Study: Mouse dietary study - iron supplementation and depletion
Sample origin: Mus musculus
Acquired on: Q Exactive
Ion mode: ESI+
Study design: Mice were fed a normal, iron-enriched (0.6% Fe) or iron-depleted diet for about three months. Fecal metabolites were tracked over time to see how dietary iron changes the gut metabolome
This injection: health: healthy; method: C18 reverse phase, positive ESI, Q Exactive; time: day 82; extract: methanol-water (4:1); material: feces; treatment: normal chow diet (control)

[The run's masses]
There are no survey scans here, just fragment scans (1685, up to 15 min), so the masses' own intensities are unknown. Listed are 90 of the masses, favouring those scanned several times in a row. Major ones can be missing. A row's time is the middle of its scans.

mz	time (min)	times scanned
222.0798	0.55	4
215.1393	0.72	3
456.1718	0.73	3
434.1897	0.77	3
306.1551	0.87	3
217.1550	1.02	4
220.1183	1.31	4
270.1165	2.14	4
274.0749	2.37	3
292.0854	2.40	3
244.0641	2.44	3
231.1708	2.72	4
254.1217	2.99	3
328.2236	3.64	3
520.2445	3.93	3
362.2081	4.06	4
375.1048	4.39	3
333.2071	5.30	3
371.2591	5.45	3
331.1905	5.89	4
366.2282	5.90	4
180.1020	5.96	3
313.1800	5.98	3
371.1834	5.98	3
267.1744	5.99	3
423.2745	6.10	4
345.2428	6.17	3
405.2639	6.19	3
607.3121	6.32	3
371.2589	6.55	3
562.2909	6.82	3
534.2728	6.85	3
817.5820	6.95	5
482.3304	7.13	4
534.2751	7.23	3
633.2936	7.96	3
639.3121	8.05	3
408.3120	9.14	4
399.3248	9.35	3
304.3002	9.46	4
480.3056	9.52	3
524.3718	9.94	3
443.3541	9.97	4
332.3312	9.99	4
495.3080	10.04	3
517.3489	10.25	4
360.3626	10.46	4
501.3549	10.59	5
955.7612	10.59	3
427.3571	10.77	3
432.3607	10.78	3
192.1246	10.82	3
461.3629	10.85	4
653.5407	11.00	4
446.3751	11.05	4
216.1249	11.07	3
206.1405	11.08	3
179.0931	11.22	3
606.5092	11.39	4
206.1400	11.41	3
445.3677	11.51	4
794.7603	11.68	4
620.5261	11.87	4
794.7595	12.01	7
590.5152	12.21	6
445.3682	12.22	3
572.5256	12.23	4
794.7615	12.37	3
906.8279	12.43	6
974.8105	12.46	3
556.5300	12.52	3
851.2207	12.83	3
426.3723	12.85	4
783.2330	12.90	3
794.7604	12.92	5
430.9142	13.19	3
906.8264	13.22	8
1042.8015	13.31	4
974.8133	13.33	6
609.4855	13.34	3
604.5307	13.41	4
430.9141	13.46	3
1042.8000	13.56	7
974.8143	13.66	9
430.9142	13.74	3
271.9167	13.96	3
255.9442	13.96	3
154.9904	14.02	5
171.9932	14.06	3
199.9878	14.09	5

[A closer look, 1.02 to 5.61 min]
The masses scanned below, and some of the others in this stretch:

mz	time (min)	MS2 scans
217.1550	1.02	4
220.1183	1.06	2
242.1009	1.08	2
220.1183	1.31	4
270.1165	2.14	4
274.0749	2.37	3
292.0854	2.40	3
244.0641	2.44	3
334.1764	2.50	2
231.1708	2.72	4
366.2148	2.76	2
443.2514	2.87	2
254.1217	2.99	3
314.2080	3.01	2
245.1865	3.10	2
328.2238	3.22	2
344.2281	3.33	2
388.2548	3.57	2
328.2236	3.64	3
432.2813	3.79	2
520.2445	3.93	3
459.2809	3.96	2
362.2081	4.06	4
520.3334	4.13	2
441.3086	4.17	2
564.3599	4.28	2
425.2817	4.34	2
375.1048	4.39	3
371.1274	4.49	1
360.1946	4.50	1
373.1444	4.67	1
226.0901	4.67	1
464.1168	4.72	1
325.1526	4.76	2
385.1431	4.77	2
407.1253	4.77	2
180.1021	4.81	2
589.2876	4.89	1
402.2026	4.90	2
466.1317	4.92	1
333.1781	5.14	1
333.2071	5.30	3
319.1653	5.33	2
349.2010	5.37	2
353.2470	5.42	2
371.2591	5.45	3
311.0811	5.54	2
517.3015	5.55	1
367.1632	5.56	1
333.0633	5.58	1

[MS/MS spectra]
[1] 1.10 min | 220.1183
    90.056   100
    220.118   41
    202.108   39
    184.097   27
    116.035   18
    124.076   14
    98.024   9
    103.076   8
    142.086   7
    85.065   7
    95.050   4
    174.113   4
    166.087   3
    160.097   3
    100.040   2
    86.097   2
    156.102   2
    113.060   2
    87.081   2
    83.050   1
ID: Level 2: pantothenic acid | C9H17NO5 | [M+H]+ | CC(C)(CO)C(O)C(=O)NCCC(=O)O Regioisomers cannot be ruled out by MS2.
Fragment ions:
220.118: C9H18NO5+ (precursor)
202.108: C9H16NO4+
184.097: C9H14NO3+
174.113: C8H16NO3+
166.087: C9H12NO2+
160.097: C7H14NO3+ (*CNC(=O)C(O)C(C)(C)CO)
156.102: C8H14NO2+
142.086: C7H12NO2+
124.076: C7H10NO+
116.035: C4H6NO3+ (*C(=O)NCCC(=O)O)
113.060: C6H9O2+
103.076: C5H11O2+ (*C(O)C(C)(C)CO)
100.040: C4H6NO2+
98.024: C4H4NO2+
95.050: C6H7O+
90.056: C3H8NO2+
87.081: C5H11O+
86.097: C5H12N+
85.065: C5H9O+
83.050: C5H7O+

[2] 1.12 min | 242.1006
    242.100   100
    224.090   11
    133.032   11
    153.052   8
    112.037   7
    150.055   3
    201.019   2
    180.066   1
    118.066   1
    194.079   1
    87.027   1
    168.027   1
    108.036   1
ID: Appears at about the same time as scan 1, and together they fit one molecule, C9H17NO5, as [M+H]+ there and [M+Na]+ here. C9H17NO5, seen as [M+Na]+; assigned to pantothenic acid, CC(C)(CO)C(O)C(=O)NCCC(=O)O. (p = 0.90).
Candidates for C9H17NO5 [M+Na]+, with the chance of each:
pantothenic acid, CC(C)(CO)C(O)C(=O)NCCC(=O)O (90%)
other (10%)
Fragment ions:
242.100: C9H17NNaO5+ (precursor)
224.090: C9H15NNaO4+
194.079: C8H13NNaO3+
168.027: C5H7NNaO4+
153.052: C6H10NaO3+
150.055: C8H8NO2+
118.066: C8H8N+
112.037: C3H7NNaO2+

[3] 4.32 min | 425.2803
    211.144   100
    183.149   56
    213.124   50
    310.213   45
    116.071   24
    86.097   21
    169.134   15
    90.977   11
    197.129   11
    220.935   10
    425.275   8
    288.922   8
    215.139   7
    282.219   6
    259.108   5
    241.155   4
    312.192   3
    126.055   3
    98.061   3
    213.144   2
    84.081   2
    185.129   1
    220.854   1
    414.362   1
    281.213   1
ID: Fragments with one fitting formula: 116.071 C5H10NO2+, 86.097 C5H12N+. Often a marker: 86.097 (leucine or isoleucine immonium); isomers are possible. Candidate ion formulas, none certain: C26H37N2O3+ 0.45.

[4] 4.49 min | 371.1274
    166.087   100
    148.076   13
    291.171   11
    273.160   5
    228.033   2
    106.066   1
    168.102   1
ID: Likely formula C16H22N2O6S ([M+H]+, ion C16H23N2O6S+). This ion alone may not settle the call. (p = 0.84).
Fragment ions:
291.171: C16H23N2O3+
273.160: C16H21N2O2+
166.087: C9H12NO2+
148.076: C9H10NO+

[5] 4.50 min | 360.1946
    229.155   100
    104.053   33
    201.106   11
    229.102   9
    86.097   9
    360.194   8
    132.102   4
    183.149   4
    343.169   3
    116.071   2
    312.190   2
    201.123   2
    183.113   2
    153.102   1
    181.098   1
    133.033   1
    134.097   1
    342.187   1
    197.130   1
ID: [M+H]+ of C16H29N3O4S; a weak lead is Met-Pro-Ile, CCC(C)C(NC(=O)C1CCCN1C(=O)C(N)CCSC)C(=O)O or something close to it. (p = 0.52).
Candidates for C16H29N3O4S [M+H]+, with the chance of each:
Met-Pro-Ile, CCC(C)C(NC(=O)C1CCCN1C(=O)C(N)CCSC)C(=O)O (22%)
Met-Pro-Leu, CSCCC(N)C(=O)N1CCCC1C(=O)NC(CC(C)C)C(=O)O (17%)
other (61%)
Fragment ions:
360.194: C16H30N3O4S+ (precursor)
229.155: C11H21N2O3+
229.102: C10H17N2O2S+
201.106: C9H17N2OS+
104.053: C4H10NS+
86.097: C5H12N+

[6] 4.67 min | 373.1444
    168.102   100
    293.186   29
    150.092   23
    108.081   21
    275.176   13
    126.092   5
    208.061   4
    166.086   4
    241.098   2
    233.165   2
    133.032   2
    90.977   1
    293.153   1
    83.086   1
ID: Fragments with one fitting formula: 108.081 C7H10N+.

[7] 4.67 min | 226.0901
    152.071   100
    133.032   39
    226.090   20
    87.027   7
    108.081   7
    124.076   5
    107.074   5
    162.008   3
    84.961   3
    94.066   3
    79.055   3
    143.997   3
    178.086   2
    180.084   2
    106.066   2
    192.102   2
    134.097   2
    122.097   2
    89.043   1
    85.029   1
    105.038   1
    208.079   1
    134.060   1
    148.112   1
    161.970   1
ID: Candidate ion formulas, none certain: C11H16NO2S+ 0.89. The first would be C11H15NO2S as [M+H]+. Under C11H16NO2S+: assigned product ions: 152.071 C8H10NO2+, 133.032 C5H9O2S+, 124.076 C7H10NO+, 108.081 C7H10N+, 87.027 C4H7S+.

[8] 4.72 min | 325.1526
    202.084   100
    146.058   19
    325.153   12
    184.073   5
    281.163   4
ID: Likely formula C17H22N2O3 ([M+Na]+, ion C17H22N2NaO3+). (p = 0.73).
Fragment ions:
325.153: C17H22N2NaO3+ (precursor)
281.163: C16H22N2NaO+
202.084: C10H13NNaO2+
146.058: C7H9NNaO+

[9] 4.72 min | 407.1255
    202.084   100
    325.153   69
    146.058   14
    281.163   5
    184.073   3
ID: Candidate ion formulas, none certain: C17H24N2NaO6S+ 0.31.

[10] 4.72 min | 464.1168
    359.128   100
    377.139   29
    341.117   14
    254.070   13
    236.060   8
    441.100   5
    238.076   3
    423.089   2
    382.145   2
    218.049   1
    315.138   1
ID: Candidate ion formulas, none certain: C25H22NO6S+ 0.60. The first would be C25H21NO6S as [M+H]+. Under C25H22NO6S+: assigned ions: 377.139 C23H21O5+, 359.128 C23H19O4+, 341.117 C23H17O3+.

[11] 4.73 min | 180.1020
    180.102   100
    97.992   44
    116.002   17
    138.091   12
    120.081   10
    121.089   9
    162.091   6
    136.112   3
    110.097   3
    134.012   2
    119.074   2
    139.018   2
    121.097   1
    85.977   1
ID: Best ion formula, uncertain: C10H14NO2+. Possibly formed in the source.

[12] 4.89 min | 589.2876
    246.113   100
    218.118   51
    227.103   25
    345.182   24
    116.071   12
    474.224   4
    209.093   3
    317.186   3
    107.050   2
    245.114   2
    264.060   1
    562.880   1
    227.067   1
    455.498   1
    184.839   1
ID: Best ion formula, uncertain: C29H41N4O9+. (p = 0.69).
Fragment ions:
345.182: C19H25N2O4+
246.113: C14H16NO3+
227.103: C10H15N2O4+
218.118: C13H16NO2+
116.071: C5H10NO2+

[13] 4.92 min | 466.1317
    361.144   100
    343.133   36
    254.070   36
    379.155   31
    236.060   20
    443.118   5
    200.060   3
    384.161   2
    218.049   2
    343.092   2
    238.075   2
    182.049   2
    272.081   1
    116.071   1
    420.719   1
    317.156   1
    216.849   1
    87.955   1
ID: Candidate ion formulas, none certain: C25H24NO6S+ 0.23.

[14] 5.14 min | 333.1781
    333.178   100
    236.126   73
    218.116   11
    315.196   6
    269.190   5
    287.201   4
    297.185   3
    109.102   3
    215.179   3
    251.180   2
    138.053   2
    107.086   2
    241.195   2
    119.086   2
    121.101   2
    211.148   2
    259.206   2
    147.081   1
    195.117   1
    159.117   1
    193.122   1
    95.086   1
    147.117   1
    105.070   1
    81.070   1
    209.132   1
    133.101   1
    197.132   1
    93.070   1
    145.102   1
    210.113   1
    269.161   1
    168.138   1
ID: Likely formula C16H26N2O4 ([M+Na]+, ion C16H26N2NaO4+). A better scan would help confirm this. (p = 0.89).
Candidates for C16H26N2O4 [M+Na]+, with the chance of each:
O=C(CCC(=O)N1CCCC1C(=O)O)NC1CCCCCC1 (14%)
other (86%)
Fragment ions:
333.178: C16H26N2NaO4+ (precursor)
236.126: C11H19NNaO3+
218.116: C11H17NNaO2+

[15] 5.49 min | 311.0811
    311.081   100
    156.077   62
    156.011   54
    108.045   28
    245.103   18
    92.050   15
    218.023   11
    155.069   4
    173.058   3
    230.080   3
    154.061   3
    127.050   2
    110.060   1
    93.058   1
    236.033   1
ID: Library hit: Sulfadimethoxine; C12H14N4O4S; [M+H]+; COc1cc(NS(=O)(=O)c2ccc(N)cc2)nc(OC)n1. Isomers are not excluded.
Fragment ions:
311.081: C12H15N4O4S+ (precursor)
245.103: C12H13N4O2+
218.023: C6H8N3O4S+ (*S(=O)(=O)Nc1cc(OC)nc(OC)n1)
156.077: C6H10N3O2+ (*Nc1cc(OC)nc(OC)n1)
156.011: C6H6NO2S+ (*S(=O)(=O)c1ccc(N)cc1)
154.061: C6H8N3O2+ (*Nc1cc(OC)nc(OC)n1)
127.050: C5H7N2O2+
110.060: C6H8NO+
108.045: C6H6NO+
92.050: C6H6N+ (*c1ccc(N)cc1)

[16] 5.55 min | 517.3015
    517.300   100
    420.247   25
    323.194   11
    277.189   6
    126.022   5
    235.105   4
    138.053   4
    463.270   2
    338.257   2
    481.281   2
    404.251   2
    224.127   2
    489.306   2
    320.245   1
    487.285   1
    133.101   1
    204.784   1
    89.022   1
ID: Best ion formula, uncertain: C25H42N4NaO6+. (p = 0.68).
Fragment ions:
517.300: C25H42N4NaO6+ (precursor)
489.306: C24H42N4NaO5+
420.247: C20H35N3NaO5+
338.257: C20H33N3Na+
320.245: C16H34NO5+
235.105: C7H15N4O5+
224.127: C10H19NNaO3+
138.053: C5H9NNaO2+

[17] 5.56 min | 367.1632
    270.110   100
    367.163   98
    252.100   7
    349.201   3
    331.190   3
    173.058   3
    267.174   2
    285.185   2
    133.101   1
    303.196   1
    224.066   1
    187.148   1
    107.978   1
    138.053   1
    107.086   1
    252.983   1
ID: Likely formula C19H24N2O4 ([M+Na]+, ion C19H24N2NaO4+). (p = 0.81).
Candidates for C19H24N2O4 [M+Na]+, with the chance of each:
O=C(O)C1CCCN1C(=O)C1CCCN1C(=O)CCc1ccccc1 (in silico) (12%)
other (88%)
Fragment ions:
367.163: C19H24N2NaO4+ (precursor)
270.110: C14H17NNaO3+
252.100: C14H15NNaO2+

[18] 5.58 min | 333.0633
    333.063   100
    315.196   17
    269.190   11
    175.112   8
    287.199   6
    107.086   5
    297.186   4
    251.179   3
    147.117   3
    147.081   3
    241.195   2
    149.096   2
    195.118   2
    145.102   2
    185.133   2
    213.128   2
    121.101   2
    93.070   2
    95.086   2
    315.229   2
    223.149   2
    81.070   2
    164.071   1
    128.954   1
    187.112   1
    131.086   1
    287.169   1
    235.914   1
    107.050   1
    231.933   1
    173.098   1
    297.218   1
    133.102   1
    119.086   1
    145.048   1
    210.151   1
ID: Elutes with scan 15, and the two masses fit one molecule, C12H14N4O4S, as [M+H]+ there and [M+Na]+ here. That would make the ion C12H14N4NaO4S+.

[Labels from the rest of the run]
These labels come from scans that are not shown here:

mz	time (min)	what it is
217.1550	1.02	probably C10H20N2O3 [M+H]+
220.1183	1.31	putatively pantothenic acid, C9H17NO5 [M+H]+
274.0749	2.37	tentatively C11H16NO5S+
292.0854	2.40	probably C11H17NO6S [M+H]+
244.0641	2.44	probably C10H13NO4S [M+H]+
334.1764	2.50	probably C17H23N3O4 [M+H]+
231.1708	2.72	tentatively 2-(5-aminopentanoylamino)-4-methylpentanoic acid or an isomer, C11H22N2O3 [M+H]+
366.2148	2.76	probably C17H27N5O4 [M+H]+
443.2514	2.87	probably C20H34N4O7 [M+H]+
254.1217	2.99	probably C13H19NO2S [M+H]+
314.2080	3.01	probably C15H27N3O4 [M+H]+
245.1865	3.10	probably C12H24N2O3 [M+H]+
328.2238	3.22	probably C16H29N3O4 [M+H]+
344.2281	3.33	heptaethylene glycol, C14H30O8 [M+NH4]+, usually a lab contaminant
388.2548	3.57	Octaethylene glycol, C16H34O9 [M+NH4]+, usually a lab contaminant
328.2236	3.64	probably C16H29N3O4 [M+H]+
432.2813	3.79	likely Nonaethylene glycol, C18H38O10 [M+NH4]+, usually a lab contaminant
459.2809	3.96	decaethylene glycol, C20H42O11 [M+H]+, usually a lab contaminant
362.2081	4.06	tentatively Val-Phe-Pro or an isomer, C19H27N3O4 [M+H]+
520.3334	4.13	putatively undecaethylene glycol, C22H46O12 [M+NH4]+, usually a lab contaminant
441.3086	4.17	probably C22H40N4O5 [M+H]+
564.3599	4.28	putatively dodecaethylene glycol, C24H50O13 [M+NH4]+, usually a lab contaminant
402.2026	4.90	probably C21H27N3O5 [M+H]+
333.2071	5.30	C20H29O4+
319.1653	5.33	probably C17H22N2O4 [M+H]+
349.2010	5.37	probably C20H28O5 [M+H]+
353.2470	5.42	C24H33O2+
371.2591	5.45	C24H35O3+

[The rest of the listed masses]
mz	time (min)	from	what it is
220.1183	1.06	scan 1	putatively pantothenic acid, C9H17NO5 [M+H]+
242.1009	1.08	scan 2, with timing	probably [M+Na]+ of the molecule that gives 220.1183 (putatively pantothenic acid)
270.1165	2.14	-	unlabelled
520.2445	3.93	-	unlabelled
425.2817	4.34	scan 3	unlabelled
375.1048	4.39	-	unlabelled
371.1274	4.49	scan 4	probably C16H22N2O6S [M+H]+
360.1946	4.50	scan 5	tentatively Met-Pro-Ile or an isomer, C16H29N3O4S [M+H]+
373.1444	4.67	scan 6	unlabelled
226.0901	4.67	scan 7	unlabelled
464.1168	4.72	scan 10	unlabelled
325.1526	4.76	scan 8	probably C17H22N2O3 [M+Na]+
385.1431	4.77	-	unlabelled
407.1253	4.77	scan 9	unlabelled
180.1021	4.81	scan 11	tentatively C10H14NO2+
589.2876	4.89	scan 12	tentatively C29H41N4O9+
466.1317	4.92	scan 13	unlabelled
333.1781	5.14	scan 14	probably C16H26N2O4 [M+Na]+
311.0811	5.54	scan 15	putatively Sulfadimethoxine, C12H14N4O4S [M+H]+, often an added standard
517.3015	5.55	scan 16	tentatively C25H42N4NaO6+
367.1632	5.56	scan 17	probably C19H24N2O4 [M+Na]+
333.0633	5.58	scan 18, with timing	probably [M+Na]+ of the molecule that gives 311.0811 (putatively Sulfadimethoxine), often an added standard

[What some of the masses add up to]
- At 1.06 min, 2 masses probably come from one molecule, putatively pantothenic acid (C9H17NO5): 220.1183 [M+H]+ and 242.1009 [M+Na]+.
- At 5.54 min, 2 masses probably come from one molecule, putatively Sulfadimethoxine (C12H14N4O4S), often an added standard: 311.0811 [M+H]+ and 333.0633 [M+Na]+.